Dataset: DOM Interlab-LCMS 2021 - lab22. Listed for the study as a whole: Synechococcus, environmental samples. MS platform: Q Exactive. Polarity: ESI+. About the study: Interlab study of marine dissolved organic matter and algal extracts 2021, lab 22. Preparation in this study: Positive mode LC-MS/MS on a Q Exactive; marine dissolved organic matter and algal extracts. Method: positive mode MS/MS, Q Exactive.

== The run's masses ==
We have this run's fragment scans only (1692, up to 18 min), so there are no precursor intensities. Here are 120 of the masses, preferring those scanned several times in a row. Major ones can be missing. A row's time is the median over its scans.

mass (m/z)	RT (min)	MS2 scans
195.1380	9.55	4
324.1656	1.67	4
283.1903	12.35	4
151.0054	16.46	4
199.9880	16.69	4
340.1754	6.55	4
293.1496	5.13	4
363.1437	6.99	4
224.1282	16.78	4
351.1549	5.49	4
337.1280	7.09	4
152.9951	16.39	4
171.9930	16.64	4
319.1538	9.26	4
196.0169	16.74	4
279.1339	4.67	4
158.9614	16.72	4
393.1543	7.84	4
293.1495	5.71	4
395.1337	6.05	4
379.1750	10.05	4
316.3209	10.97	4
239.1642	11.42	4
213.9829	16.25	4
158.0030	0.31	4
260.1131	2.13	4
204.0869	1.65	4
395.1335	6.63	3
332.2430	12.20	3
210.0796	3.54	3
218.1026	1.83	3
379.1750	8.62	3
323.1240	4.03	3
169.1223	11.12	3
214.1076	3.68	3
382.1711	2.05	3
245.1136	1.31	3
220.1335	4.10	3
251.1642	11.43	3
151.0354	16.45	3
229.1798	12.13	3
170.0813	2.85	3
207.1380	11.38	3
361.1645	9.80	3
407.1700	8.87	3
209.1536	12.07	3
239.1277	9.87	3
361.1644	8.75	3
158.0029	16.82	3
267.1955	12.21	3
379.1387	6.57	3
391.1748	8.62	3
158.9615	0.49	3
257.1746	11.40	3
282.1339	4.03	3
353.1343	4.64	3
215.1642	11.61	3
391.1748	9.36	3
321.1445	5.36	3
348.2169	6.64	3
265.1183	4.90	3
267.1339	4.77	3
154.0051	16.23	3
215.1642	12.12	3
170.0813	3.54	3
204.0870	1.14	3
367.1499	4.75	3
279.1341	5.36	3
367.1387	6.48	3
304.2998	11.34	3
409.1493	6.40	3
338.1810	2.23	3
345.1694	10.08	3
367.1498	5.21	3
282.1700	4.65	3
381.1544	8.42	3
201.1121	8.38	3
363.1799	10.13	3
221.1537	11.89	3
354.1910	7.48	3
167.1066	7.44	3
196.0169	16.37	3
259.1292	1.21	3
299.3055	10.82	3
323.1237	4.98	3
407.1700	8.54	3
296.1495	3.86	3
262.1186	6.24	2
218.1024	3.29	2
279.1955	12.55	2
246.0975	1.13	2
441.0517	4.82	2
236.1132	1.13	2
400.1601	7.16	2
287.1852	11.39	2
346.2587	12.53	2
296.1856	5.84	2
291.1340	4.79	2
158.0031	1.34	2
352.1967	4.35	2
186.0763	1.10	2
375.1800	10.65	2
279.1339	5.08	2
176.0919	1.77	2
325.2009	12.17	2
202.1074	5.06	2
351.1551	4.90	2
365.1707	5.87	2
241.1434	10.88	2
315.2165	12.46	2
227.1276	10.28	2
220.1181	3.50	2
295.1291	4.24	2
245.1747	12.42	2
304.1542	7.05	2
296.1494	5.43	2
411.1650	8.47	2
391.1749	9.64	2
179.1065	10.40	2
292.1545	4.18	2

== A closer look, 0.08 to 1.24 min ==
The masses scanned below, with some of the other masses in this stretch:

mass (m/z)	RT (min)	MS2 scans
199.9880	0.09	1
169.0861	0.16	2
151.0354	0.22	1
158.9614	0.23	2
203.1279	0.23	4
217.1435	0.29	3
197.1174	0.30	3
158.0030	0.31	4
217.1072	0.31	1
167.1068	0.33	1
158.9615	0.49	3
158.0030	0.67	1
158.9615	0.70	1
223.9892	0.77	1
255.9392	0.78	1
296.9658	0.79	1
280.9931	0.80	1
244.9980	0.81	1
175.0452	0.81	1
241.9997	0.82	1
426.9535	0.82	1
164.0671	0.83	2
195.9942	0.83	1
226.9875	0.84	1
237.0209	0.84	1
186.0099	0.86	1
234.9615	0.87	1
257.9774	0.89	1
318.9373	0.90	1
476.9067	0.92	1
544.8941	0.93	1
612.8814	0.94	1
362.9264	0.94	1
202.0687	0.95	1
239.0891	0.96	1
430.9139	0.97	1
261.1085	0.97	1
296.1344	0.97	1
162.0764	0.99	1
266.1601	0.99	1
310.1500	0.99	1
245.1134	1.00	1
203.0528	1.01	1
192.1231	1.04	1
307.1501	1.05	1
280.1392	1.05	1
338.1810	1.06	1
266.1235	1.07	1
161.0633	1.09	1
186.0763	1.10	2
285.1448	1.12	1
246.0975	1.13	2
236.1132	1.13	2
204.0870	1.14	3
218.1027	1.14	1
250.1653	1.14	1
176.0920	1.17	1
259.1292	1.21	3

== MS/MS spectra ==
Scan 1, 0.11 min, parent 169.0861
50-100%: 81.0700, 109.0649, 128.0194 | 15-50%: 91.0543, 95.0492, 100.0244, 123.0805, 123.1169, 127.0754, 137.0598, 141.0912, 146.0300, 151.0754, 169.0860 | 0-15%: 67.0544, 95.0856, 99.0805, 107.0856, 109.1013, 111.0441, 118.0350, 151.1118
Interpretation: The ion is C9H13O3+. (p = 1.00).
Fragment ions: m/z 169.0860 precursor; m/z 151.0754 C9H11O2+ loss of H2O; m/z 141.0912 C8H13O2+ loss of CO; m/z 137.0598 C8H9O2+ loss of CH4O; m/z 127.0754 C7H11O2+ loss of C2H2O; m/z 123.0805 C8H11O+ loss of CH2O2; m/z 111.0441 C6H7O2+ loss of C3H6O; m/z 109.0649 C7H9O+ loss of C2H4O2; m/z 107.0856 C8H11+ loss of CH2O3; m/z 99.0805 C6H11O+ loss of C3H2O2; m/z 95.0856 C7H11+ loss of C2H2O3; m/z 95.0492 C6H7O+ loss of C3H6O2; m/z 91.0543 C7H7+ loss of C2H6O3; m/z 81.0700 C6H9+ loss of C3H4O3; m/z 67.0544 C5H7+

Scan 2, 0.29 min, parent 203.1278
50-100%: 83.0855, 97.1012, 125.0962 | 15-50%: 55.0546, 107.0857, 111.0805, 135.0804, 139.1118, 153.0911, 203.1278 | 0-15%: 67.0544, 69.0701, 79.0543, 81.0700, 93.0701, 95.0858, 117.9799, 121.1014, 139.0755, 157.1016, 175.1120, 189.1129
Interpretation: The ion is C10H19O4+. (p = 1.00).
Fragment ions: m/z 203.1278 precursor; m/z 189.1129 C9H17O4+ loss of CH2; m/z 153.0911 C9H13O2+; m/z 139.1118 C9H15O+ loss of CH2O2 + H2O; m/z 139.0755 C8H11O2+; m/z 135.0804 C9H11O+; m/z 125.0962 C8H13O+ loss of C2H6O3; m/z 121.1014 C9H13+; m/z 111.0805 C7H11O+ loss of C3H8O3; m/z 107.0857 C8H11+; m/z 97.1012 C7H13+; m/z 95.0858 C7H11+; m/z 93.0701 C7H9+; m/z 83.0855 C6H11+; m/z 81.0700 C6H9+; m/z 79.0543 C6H7+; m/z 69.0701 C5H9+; m/z 67.0544 C5H7+; m/z 55.0546 C4H7+

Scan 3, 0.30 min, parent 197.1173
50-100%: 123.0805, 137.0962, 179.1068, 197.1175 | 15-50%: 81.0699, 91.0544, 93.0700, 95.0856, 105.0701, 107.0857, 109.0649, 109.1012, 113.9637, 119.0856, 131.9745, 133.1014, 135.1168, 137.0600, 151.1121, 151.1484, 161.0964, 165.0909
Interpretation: The ion is C11H17O3+. (p = 1.00).
Fragment ions: m/z 197.1175 precursor; m/z 179.1068 C11H15O2+ loss of H2O; m/z 165.0909 C10H13O2+ loss of CH4O; m/z 161.0964 C11H13O+ loss of 2 H2O; m/z 151.1121 C10H15O+ loss of CH2O2; m/z 137.0962 C9H13O+ loss of C2H4O2; m/z 137.0600 C8H9O2+ loss of C3H8O; m/z 135.1168 C10H15+ loss of CH2O3; m/z 133.1014 C10H13+ loss of CH2O2 + H2O; m/z 123.0805 C8H11O+ loss of C3H6O2; m/z 119.0856 C9H11+ loss of C2H6O3; m/z 109.1012 C8H13+ loss of C3H4O3; m/z 109.0649 C7H9O+ loss of C4H8O2; m/z 107.0857 C8H11+ loss of C3H6O3; m/z 105.0701 C8H9+ loss of C3H8O3; m/z 95.0856 C7H11+; m/z 93.0700 C7H9+; m/z 91.0544 C7H7+; m/z 81.0699 C6H9+

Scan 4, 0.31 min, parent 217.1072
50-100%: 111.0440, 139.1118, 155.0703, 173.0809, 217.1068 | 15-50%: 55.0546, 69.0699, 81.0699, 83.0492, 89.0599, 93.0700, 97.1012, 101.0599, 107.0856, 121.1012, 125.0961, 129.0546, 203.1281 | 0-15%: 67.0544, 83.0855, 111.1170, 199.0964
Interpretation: Best ion formula, uncertain: C10H17O5+. (p = 0.57).
Fragment ions: m/z 217.1068 precursor; m/z 199.0964 C10H15O4+ loss of H2O; m/z 173.0809 C8H13O4+ loss of C2H4O; m/z 155.0703 C8H11O3+ loss of C2H6O2; m/z 139.1118 C9H15O+ loss of CH2O4; m/z 129.0546 C6H9O3+ loss of C4H8O2; m/z 125.0961 C8H13O+ loss of C2H4O4; m/z 121.1012 C9H13+ loss of CH4O5; m/z 111.1170 C8H15+; m/z 111.0440 C6H7O2+; m/z 107.0856 C8H11+; m/z 101.0599 C5H9O2+; m/z 97.1012 C7H13+; m/z 93.0700 C7H9+; m/z 89.0599 C4H9O2+; m/z 83.0855 C6H11+; m/z 83.0492 C5H7O+; m/z 81.0699 C6H9+; m/z 69.0699 C5H9+; m/z 67.0544 C5H7+; m/z 55.0546 C4H7+

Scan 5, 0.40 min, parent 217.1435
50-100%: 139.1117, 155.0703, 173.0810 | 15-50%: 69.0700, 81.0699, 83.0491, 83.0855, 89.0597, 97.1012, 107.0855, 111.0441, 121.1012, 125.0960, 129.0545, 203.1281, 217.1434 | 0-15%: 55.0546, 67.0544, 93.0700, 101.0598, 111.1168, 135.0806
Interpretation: Likely formula C11H20O4 ([M+H]+, ion C11H21O4+). (p = 0.95).
Possible structures for C11H20O4 [M+H]+ (probability): 0.08 Undecanedioic acid, O=C(O)CCCCCCCCCC(=O)O; 0.06 10-Methoxy-10-oxodecanoic acid, COC(=O)CCCCCCCCC(=O)O; 0.86 not listed
Fragment ions: m/z 217.1434 precursor; m/z 203.1281 C10H19O4+ loss of CH2; m/z 173.0810 C8H13O4+ loss of C3H8; m/z 155.0703 C8H11O3+; m/z 139.1117 C9H15O+ loss of C2H6O3; m/z 135.0806 C9H11O+; m/z 129.0545 C6H9O3+ loss of C5H12O; m/z 125.0960 C8H13O+ loss of C3H8O3; m/z 121.1012 C9H13+; m/z 111.1168 C8H15+; m/z 111.0441 C6H7O2+; m/z 107.0855 C8H11+; m/z 101.0598 C5H9O2+; m/z 97.1012 C7H13+; m/z 93.0700 C7H9+; m/z 89.0597 C4H9O2+; m/z 83.0855 C6H11+; m/z 83.0491 C5H7O+; m/z 81.0699 C6H9+; m/z 69.0700 C5H9+; m/z 67.0544 C5H7+; m/z 55.0546 C4H7+

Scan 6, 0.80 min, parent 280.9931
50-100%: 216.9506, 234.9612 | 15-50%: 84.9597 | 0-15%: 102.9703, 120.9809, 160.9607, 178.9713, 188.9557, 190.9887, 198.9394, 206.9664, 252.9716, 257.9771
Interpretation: Reads as inorganic or metal-containing ion. (p = 0.80)

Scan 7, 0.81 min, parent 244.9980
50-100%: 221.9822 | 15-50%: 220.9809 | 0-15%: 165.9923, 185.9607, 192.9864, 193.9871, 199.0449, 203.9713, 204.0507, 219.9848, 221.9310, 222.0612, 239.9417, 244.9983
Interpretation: Reads as inorganic or metal-containing ion. (p = 0.80)

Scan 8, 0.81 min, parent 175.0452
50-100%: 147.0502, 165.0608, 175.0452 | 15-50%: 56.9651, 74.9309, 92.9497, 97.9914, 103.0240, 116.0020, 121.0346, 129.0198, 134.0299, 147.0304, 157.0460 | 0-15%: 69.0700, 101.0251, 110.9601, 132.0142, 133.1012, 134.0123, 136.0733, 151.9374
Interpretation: Mass differences fit CO to 147.0502. No formula scored well. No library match.

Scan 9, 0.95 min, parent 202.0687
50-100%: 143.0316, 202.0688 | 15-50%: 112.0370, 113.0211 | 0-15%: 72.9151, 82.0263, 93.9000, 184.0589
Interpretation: Likely formula C6H13NO5 ([M+Na]+, ion C6H13NNaO5+). (p = 0.99).
Fragment ions: m/z 202.0688 precursor; m/z 184.0589 C6H11NNaO4+ loss of H2O; m/z 143.0316 C4H8NaO4+ loss of C2H5NO; m/z 113.0211 C3H6NaO3+ loss of C3H7NO2; m/z 112.0370 C3H7NNaO2+ loss of C3H6O3; m/z 82.0263 C2H5NNaO+

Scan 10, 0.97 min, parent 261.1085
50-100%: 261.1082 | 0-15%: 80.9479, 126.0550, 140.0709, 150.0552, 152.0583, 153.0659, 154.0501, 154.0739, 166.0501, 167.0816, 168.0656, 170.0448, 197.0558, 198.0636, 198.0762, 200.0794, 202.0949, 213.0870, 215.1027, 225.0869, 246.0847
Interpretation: Likely formula C10H16N2O6 ([M+H]+, ion C10H17N2O6+). (p = 0.99).
Possible structures for C10H16N2O6 [M+H]+ (probability): 0.12 COC1=C(N)CC(O)(CO)C(O)C1=NCC(=O)O (in silico); 0.07 COC1=C(N)C(O)C(O)(CO)CC1=NCC(=O)O (in silico); 0.81 not listed
Fragment ions: m/z 261.1082 precursor; m/z 246.0847 C9H14N2O6+•; m/z 225.0869 C10H13N2O4+ loss of 2 H2O; m/z 215.1027 C9H15N2O4+ loss of CH2O2; m/z 213.0870 C9H13N2O4+ loss of CH4O2; m/z 198.0762 C9H12NO4+ loss of CH5NO2; m/z 197.0558 C8H9N2O4+; m/z 170.0448 C7H8NO4+ loss of C3H9NO2; m/z 168.0656 C8H10NO3+ loss of C2H7NO3; m/z 167.0816 C8H11N2O2+ loss of C2H6O4; m/z 166.0501 C8H8NO3+; m/z 154.0739 C7H10N2O2+•; m/z 154.0501 C7H8NO3+; m/z 153.0659 C7H9N2O2+; m/z 150.0552 C8H8NO2+; m/z 140.0709 C7H10NO2+; m/z 126.0550 C6H8NO2+

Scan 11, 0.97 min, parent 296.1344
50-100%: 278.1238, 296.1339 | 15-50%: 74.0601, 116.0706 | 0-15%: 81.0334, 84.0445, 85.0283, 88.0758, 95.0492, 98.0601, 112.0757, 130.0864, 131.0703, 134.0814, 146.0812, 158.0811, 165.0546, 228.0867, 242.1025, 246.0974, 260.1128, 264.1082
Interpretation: Likely formula C11H21NO8 ([M+H]+, ion C11H22NO8+). (p = 0.93).
Fragment ions: m/z 296.1339 precursor; m/z 278.1238 C11H20NO7+ loss of H2O; m/z 264.1082 C10H18NO7+ loss of CH4O; m/z 260.1128 C11H18NO6+ loss of 2 H2O; m/z 246.0974 C10H16NO6+; m/z 242.1025 C11H16NO5+ loss of 3 H2O; m/z 228.0867 C10H14NO5+; m/z 165.0546 C9H9O3+; m/z 158.0811 C7H12NO3+; m/z 146.0812 C6H12NO3+; m/z 134.0814 C5H12NO3+; m/z 131.0703 C6H11O3+; m/z 130.0864 C6H12NO2+; m/z 116.0706 C5H10NO2+; m/z 112.0757 C6H10NO+; m/z 98.0601 C5H8NO+; m/z 95.0492 C6H7O+; m/z 88.0758 C4H10NO+; m/z 85.0283 C4H5O2+; m/z 84.0445 C4H6NO+; m/z 81.0334 C5H5O+; m/z 74.0601 C3H8NO+

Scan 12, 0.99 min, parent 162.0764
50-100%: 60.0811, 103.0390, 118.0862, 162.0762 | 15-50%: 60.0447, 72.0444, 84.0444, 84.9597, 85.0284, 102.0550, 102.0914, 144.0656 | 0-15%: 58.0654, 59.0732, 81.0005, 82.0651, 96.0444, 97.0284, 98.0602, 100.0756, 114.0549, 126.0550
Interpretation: The ion is C6H12NO4+. (p = 1.00).
Fragment ions: m/z 162.0762 precursor; m/z 144.0656 C6H10NO3+ loss of H2O; m/z 126.0550 C6H8NO2+ loss of 2 H2O; m/z 118.0862 C5H12NO2+ loss of CO2; m/z 114.0549 C5H8NO2+ loss of CH4O2; m/z 103.0390 C4H7O3+ loss of C2H5NO; m/z 102.0550 C4H8NO2+ loss of C2H4O2; m/z 100.0756 C5H10NO+ loss of CH2O3; m/z 98.0602 C5H8NO+ loss of CH2O2 + H2O; m/z 97.0284 C5H5O2+; m/z 96.0444 C5H6NO+; m/z 85.0284 C4H5O2+ loss of C2H7NO2; m/z 84.0444 C4H6NO+ loss of C2H6O3; m/z 82.0651 C5H8N+ loss of CH4O4; m/z 72.0444 C3H6NO+ loss of C3H6O3; m/z 60.0811 C3H10N+; m/z 60.0447 C2H6NO+; m/z 58.0654 C3H8N+

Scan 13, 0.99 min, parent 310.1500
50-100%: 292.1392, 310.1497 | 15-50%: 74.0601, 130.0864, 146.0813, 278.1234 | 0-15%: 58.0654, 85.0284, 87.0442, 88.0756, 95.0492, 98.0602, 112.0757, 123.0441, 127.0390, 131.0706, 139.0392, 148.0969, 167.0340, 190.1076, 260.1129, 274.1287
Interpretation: The ion is C12H24NO8+. (p = 1.00).
Fragment ions: m/z 310.1497 precursor; m/z 292.1392 C12H22NO7+ loss of H2O; m/z 278.1234 C11H20NO7+ loss of CH4O; m/z 274.1287 C12H20NO6+ loss of 2 H2O; m/z 260.1129 C11H18NO6+; m/z 190.1076 C8H16NO4+; m/z 167.0340 C8H7O4+; m/z 148.0969 C6H14NO3+; m/z 146.0813 C6H12NO3+; m/z 139.0392 C7H7O3+; m/z 131.0706 C6H11O3+; m/z 130.0864 C6H12NO2+; m/z 127.0390 C6H7O3+; m/z 123.0441 C7H7O2+; m/z 112.0757 C6H10NO+; m/z 98.0602 C5H8NO+; m/z 95.0492 C6H7O+; m/z 88.0756 C4H10NO+; m/z 87.0442 C4H7O2+; m/z 85.0284 C4H5O2+; m/z 74.0601 C3H8NO+; m/z 58.0654 C3H8N+

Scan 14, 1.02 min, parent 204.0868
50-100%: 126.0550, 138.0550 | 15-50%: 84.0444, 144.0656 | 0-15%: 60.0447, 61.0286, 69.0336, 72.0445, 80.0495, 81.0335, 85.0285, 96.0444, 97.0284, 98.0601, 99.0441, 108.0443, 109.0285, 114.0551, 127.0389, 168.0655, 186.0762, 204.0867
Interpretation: The ion is C8H14NO5+. Possibly formed in the source. (p = 1.00).
Fragment ions: m/z 204.0867 precursor; m/z 186.0762 C8H12NO4+ loss of H2O; m/z 168.0655 C8H10NO3+ loss of 2 H2O; m/z 144.0656 C6H10NO3+ loss of C2H4O2; m/z 138.0550 C7H8NO2+; m/z 127.0389 C6H7O3+ loss of C2H7NO2; m/z 126.0550 C6H8NO2+ loss of C2H6O3; m/z 109.0285 C6H5O2+; m/z 98.0601 C5H8NO+; m/z 97.0284 C5H5O2+; m/z 96.0444 C5H6NO+; m/z 84.0444 C4H6NO+; m/z 60.0447 C2H6NO+

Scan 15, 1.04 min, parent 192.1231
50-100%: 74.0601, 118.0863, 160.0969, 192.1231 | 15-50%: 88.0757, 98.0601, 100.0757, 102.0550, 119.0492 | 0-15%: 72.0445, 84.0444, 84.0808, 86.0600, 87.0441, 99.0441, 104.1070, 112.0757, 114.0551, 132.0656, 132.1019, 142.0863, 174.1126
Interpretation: The ion is C8H18NO4+. (p = 1.00).
Fragment ions: m/z 192.1231 precursor; m/z 174.1126 C8H16NO3+ loss of H2O; m/z 160.0969 C7H14NO3+ loss of CH4O; m/z 142.0863 C7H12NO2+; m/z 132.1019 C6H14NO2+ loss of C2H4O2; m/z 132.0656 C5H10NO3+ loss of C3H8O; m/z 118.0863 C5H12NO2+ loss of C3H6O2; m/z 114.0551 C5H8NO2+; m/z 112.0757 C6H10NO+; m/z 104.1070 C5H14NO+ loss of C3H4O3; m/z 102.0550 C4H8NO2+ loss of C4H10O2; m/z 100.0757 C5H10NO+ loss of C3H8O3; m/z 99.0441 C5H7O2+; m/z 98.0601 C5H8NO+; m/z 88.0757 C4H10NO+; m/z 87.0441 C4H7O2+; m/z 86.0600 C4H8NO+; m/z 84.0808 C5H10N+; m/z 84.0444 C4H6NO+; m/z 74.0601 C3H8NO+; m/z 72.0445 C3H6NO+

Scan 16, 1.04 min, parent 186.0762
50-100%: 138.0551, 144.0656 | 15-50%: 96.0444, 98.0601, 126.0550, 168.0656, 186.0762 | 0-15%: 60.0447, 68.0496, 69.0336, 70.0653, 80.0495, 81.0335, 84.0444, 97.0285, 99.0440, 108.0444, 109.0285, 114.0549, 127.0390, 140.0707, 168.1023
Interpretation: The ion is C8H12NO4+. Possibly formed in the source. (p = 1.00).
Fragment ions: m/z 186.0762 precursor; m/z 168.0656 C8H10NO3+ loss of H2O; m/z 144.0656 C6H10NO3+ loss of C2H2O; m/z 138.0551 C7H8NO2+ loss of CH4O2; m/z 127.0390 C6H7O3+ loss of C2H5NO; m/z 126.0550 C6H8NO2+ loss of C2H4O2; m/z 109.0285 C6H5O2+ loss of C2H7NO2; m/z 98.0601 C5H8NO+ loss of C3H4O3; m/z 97.0285 C5H5O2+ loss of C3H7NO2; m/z 96.0444 C5H6NO+ loss of C3H6O3; m/z 84.0444 C4H6NO+; m/z 81.0335 C5H5O+; m/z 60.0447 C2H6NO+

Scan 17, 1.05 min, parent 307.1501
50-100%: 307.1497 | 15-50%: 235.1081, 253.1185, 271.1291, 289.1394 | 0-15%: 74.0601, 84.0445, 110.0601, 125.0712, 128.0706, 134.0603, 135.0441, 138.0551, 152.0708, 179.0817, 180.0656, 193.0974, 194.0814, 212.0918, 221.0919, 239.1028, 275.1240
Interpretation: Likely formula C12H22N2O7 ([M+H]+, ion C12H23N2O7+). (p = 0.95).
Fragment ions: m/z 307.1497 precursor; m/z 289.1394 C12H21N2O6+ loss of H2O; m/z 275.1240 C11H19N2O6+ loss of CH4O; m/z 271.1291 C12H19N2O5+ loss of 2 H2O; m/z 253.1185 C12H17N2O4+ loss of 3 H2O; m/z 239.1028 C11H15N2O4+; m/z 235.1081 C12H15N2O3+; m/z 221.0919 C11H13N2O3+; m/z 212.0918 C10H14NO4+; m/z 194.0814 C10H12NO3+; m/z 193.0974 C10H13N2O2+; m/z 180.0656 C9H10NO3+; m/z 179.0817 C9H11N2O2+; m/z 152.0708 C8H10NO2+; m/z 138.0551 C7H8NO2+; m/z 135.0441 C8H7O2+; m/z 134.0603 C8H8NO+; m/z 128.0706 C6H10NO2+; m/z 125.0712 C6H9N2O+; m/z 110.0601 C6H8NO+; m/z 84.0445 C4H6NO+; m/z 74.0601 C3H8NO+

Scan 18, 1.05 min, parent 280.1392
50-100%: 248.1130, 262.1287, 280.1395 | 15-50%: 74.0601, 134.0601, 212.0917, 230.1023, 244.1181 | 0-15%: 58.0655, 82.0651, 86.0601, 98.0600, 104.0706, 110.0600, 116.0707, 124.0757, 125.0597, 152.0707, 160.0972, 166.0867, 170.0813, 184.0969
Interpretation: Likely formula C11H21NO7 ([M+H]+, ion C11H22NO7+). (p = 0.85).
Fragment ions: m/z 280.1395 precursor; m/z 262.1287 C11H20NO6+ loss of H2O; m/z 248.1130 C10H18NO6+ loss of CH4O; m/z 244.1181 C11H18NO5+ loss of 2 H2O; m/z 230.1023 C10H16NO5+; m/z 212.0917 C10H14NO4+; m/z 184.0969 C9H14NO3+; m/z 170.0813 C8H12NO3+; m/z 166.0867 C9H12NO2+; m/z 160.0972 C7H14NO3+; m/z 152.0707 C8H10NO2+; m/z 134.0601 C8H8NO+; m/z 125.0597 C7H9O2+; m/z 124.0757 C7H10NO+; m/z 116.0707 C5H10NO2+; m/z 110.0600 C6H8NO+; m/z 104.0706 C4H10NO2+; m/z 98.0600 C5H8NO+; m/z 86.0601 C4H8NO+; m/z 82.0651 C5H8N+; m/z 74.0601 C3H8NO+; m/z 58.0655 C3H8N+

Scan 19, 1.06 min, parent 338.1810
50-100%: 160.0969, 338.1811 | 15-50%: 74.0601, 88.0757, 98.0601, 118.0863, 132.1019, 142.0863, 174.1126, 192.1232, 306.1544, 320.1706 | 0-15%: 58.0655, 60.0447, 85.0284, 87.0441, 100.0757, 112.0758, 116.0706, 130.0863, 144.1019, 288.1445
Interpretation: The ion is C14H28NO8+. (p = 1.00).
Fragment ions: m/z 338.1811 precursor; m/z 320.1706 C14H26NO7+ loss of H2O; m/z 306.1544 C13H24NO7+ loss of CH4O; m/z 288.1445 C13H22NO6+; m/z 192.1232 C8H18NO4+; m/z 174.1126 C8H16NO3+; m/z 160.0969 C7H14NO3+; m/z 144.1019 C7H14NO2+; m/z 142.0863 C7H12NO2+; m/z 132.1019 C6H14NO2+; m/z 130.0863 C6H12NO2+; m/z 118.0863 C5H12NO2+; m/z 116.0706 C5H10NO2+; m/z 112.0758 C6H10NO+; m/z 100.0757 C5H10NO+; m/z 98.0601 C5H8NO+; m/z 88.0757 C4H10NO+; m/z 87.0441 C4H7O2+; m/z 85.0284 C4H5O2+; m/z 74.0601 C3H8NO+; m/z 60.0447 C2H6NO+; m/z 58.0655 C3H8N+

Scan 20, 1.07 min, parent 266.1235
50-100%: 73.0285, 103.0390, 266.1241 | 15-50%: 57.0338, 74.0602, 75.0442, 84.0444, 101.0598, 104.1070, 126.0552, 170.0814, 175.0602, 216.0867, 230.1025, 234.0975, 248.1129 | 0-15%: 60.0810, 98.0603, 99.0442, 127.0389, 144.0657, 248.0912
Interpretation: The ion is C10H20NO7+. (p = 0.93).
Fragment ions: m/z 266.1241 precursor; m/z 248.1129 C10H18NO6+ loss of H2O; m/z 234.0975 C9H16NO6+ loss of CH4O; m/z 230.1025 C10H16NO5+ loss of 2 H2O; m/z 216.0867 C9H14NO5+; m/z 175.0602 C7H11O5+ loss of C3H9NO2; m/z 170.0814 C8H12NO3+; m/z 144.0657 C6H10NO3+; m/z 127.0389 C6H7O3+; m/z 126.0552 C6H8NO2+; m/z 104.1070 C5H14NO+; m/z 103.0390 C4H7O3+; m/z 101.0598 C5H9O2+; m/z 99.0442 C5H7O2+; m/z 98.0603 C5H8NO+; m/z 84.0444 C4H6NO+; m/z 75.0442 C3H7O2+; m/z 74.0602 C3H8NO+; m/z 73.0285 C3H5O2+; m/z 60.0810 C3H10N+; m/z 57.0338 C3H5O+

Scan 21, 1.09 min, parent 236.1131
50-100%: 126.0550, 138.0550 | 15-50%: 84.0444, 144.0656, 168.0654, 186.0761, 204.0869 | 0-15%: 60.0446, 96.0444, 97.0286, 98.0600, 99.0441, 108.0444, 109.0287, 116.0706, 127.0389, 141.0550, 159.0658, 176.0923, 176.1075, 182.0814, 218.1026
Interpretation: [M+H]+ of C9H17NO6; probably Methyl 2-acetamido-2-deoxy-glucopyranoside, COC1OC(CO)C(O)C(O)C1NC(C)=O or a near isomer. (p = 0.83). Likely class: Organooxygen compounds.
Possible structures for C9H17NO6 [M+H]+ (probability): 0.29 Methyl 2-acetamido-2-deoxy-glucopyranoside, COC1OC(CO)C(O)C(O)C1NC(C)=O; 0.04 COC1OC(CO)C(O)C(NC(C)=O)C1O; 0.03 COC1OC(C(O)CO)C(O)C1NC(C)=O; 0.64 not listed
Fragment ions: m/z 218.1026 C9H16NO5+ loss of H2O; m/z 204.0869 C8H14NO5+ loss of CH4O; m/z 186.0761 C8H12NO4+; m/z 168.0654 C8H10NO3+; m/z 144.0656 C6H10NO3+ loss of C3H8O3; m/z 138.0550 C7H8NO2+; m/z 126.0550 C6H8NO2+; m/z 98.0600 C5H8NO+; m/z 97.0286 C5H5O2+; m/z 96.0444 C5H6NO+; m/z 84.0444 C4H6NO+; m/z 60.0446 C2H6NO+

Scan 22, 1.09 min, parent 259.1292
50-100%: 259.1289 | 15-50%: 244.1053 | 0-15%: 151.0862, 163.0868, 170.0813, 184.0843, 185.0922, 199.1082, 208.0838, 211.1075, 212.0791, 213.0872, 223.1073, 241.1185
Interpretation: Likely formula C11H18N2O5 ([M+H]+, ion C11H19N2O5+). (p = 1.00).
Possible structures for C11H18N2O5 [M+H]+ (probability): 0.29 aplysiapalythine C, CN=C1CC(O)(CO)CC(NCC(=O)O)=C1OC; 0.06 COC1=C(NC=C(O)CO)CC(O)(CO)CC1=N (in silico); 0.65 not listed
Fragment ions: m/z 259.1289 precursor; m/z 244.1053 C10H16N2O5+•; m/z 241.1185 C11H17N2O4+ loss of H2O; m/z 223.1073 C11H15N2O3+ loss of 2 H2O; m/z 213.0872 C9H13N2O4+ loss of C2H6O; m/z 212.0791 C9H12N2O4+•; m/z 185.0922 C8H13N2O3+ loss of C3H6O2; m/z 184.0843 C8H12N2O3+•; m/z 170.0813 C8H12NO3+ loss of C3H7NO2; m/z 151.0862 C8H11N2O+

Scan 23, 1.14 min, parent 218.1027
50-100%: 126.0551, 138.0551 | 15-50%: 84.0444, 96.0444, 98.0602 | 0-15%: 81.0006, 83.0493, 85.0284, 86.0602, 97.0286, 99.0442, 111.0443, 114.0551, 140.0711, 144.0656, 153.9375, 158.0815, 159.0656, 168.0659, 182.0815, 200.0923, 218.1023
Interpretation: Comes out with scan 21, and together they fit one molecule, C9H17NO6, as [M+H]+ there and [M+H-H2O]+ here. That would make the ion C9H16NO5+.
Fragment ions: m/z 218.1023 precursor; m/z 200.0923 C9H14NO4+ loss of H2O; m/z 182.0815 C9H12NO3+ loss of 2 H2O; m/z 168.0659 C8H10NO3+; m/z 159.0656 C7H11O4+ loss of C2H5NO; m/z 158.0815 C7H12NO3+ loss of C2H4O2; m/z 144.0656 C6H10NO3+ loss of C3H6O2; m/z 140.0711 C7H10NO2+ loss of C2H6O3; m/z 138.0551 C7H8NO2+; m/z 126.0551 C6H8NO2+ loss of C3H8O3; m/z 111.0443 C6H7O2+; m/z 99.0442 C5H7O2+; m/z 98.0602 C5H8NO+; m/z 97.0286 C5H5O2+; m/z 96.0444 C5H6NO+; m/z 85.0284 C4H5O2+; m/z 84.0444 C4H6NO+

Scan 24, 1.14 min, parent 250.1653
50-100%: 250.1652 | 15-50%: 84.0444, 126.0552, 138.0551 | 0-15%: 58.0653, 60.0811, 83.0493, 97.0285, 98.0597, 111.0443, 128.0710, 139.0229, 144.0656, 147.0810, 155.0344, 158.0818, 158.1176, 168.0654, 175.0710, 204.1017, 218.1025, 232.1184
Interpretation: Fragments with one fitting formula: 158.1176 C8H16NO2+, 60.0811 C3H10N+, 58.0653 C3H8N+. No formula scored well. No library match.

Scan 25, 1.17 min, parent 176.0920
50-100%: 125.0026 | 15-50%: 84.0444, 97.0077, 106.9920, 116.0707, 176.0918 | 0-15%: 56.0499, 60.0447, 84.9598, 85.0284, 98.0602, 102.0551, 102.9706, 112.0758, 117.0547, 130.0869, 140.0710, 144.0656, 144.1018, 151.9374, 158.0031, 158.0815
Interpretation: Likely formula C7H13NO4 ([M+H]+, ion C7H14NO4+). Much of the strong signal is not assigned to this ion.

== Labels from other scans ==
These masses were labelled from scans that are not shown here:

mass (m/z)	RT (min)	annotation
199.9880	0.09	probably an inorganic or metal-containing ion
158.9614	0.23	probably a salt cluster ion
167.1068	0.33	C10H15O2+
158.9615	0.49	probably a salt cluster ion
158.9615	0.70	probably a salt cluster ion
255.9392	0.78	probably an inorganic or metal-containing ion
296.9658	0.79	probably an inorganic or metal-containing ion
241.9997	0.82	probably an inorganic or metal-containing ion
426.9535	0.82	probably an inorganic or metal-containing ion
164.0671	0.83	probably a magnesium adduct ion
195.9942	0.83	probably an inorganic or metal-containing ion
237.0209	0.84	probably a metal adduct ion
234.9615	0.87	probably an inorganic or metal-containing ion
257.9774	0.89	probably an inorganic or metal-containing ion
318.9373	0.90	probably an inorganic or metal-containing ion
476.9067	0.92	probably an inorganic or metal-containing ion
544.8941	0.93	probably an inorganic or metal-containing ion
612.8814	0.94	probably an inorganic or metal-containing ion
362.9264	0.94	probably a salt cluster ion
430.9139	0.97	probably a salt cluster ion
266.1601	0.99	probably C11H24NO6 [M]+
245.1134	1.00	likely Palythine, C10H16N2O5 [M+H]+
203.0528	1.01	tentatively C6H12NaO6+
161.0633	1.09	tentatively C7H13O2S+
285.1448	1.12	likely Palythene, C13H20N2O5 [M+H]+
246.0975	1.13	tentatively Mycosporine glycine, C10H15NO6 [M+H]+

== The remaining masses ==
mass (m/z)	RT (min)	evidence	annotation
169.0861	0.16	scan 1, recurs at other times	C9H13O3+ (perhaps background, or a peak's tail)
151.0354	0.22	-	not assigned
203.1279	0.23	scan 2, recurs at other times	C10H19O4+ (perhaps background, or a peak's tail)
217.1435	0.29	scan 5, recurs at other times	probably C11H20O4 [M+H]+ (perhaps background, or a peak's tail)
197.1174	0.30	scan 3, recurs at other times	C11H17O3+ (perhaps background, or a peak's tail)
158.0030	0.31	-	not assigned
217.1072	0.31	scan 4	tentatively C10H17O5+
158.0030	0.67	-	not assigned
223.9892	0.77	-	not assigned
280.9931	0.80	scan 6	probably an inorganic or metal-containing ion
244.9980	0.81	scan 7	probably an inorganic or metal-containing ion
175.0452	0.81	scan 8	not assigned
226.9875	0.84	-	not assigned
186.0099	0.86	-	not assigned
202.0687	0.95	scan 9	probably C6H13NO5 [M+Na]+
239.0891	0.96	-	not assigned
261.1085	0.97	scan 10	probably C10H16N2O6 [M+H]+
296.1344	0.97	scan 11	probably C11H21NO8 [M+H]+
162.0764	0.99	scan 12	C6H12NO4+
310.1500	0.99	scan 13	C12H24NO8+
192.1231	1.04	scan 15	C8H18NO4+
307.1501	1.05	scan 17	probably C12H22N2O7 [M+H]+
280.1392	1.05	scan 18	probably C11H21NO7 [M+H]+
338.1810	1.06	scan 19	C14H28NO8+
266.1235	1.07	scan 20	C10H20NO7+
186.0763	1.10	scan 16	C8H12NO4+
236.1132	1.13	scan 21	likely Methyl 2-acetamido-2-deoxy-glucopyranoside or an isomer, C9H17NO6 [M+H]+
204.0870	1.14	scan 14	C8H14NO5+
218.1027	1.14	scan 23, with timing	probably [M+H-H2O]+ of the molecule that gives 236.1132 (likely Methyl 2-acetamido-2-deoxy-glucopyranoside or an isomer)
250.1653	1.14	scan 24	not assigned
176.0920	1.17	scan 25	probably C7H13NO4 [M+H]+ (the spectrum may be mixed)
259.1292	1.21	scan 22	probably C11H18N2O5 [M+H]+

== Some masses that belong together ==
- At 1.13 min, 2 masses probably come from one molecule, likely Methyl 2-acetamido-2-deoxy-glucopyranoside or an isomer (C9H17NO6): 236.1132 [M+H]+ and 218.1027 [M+H-H2O]+.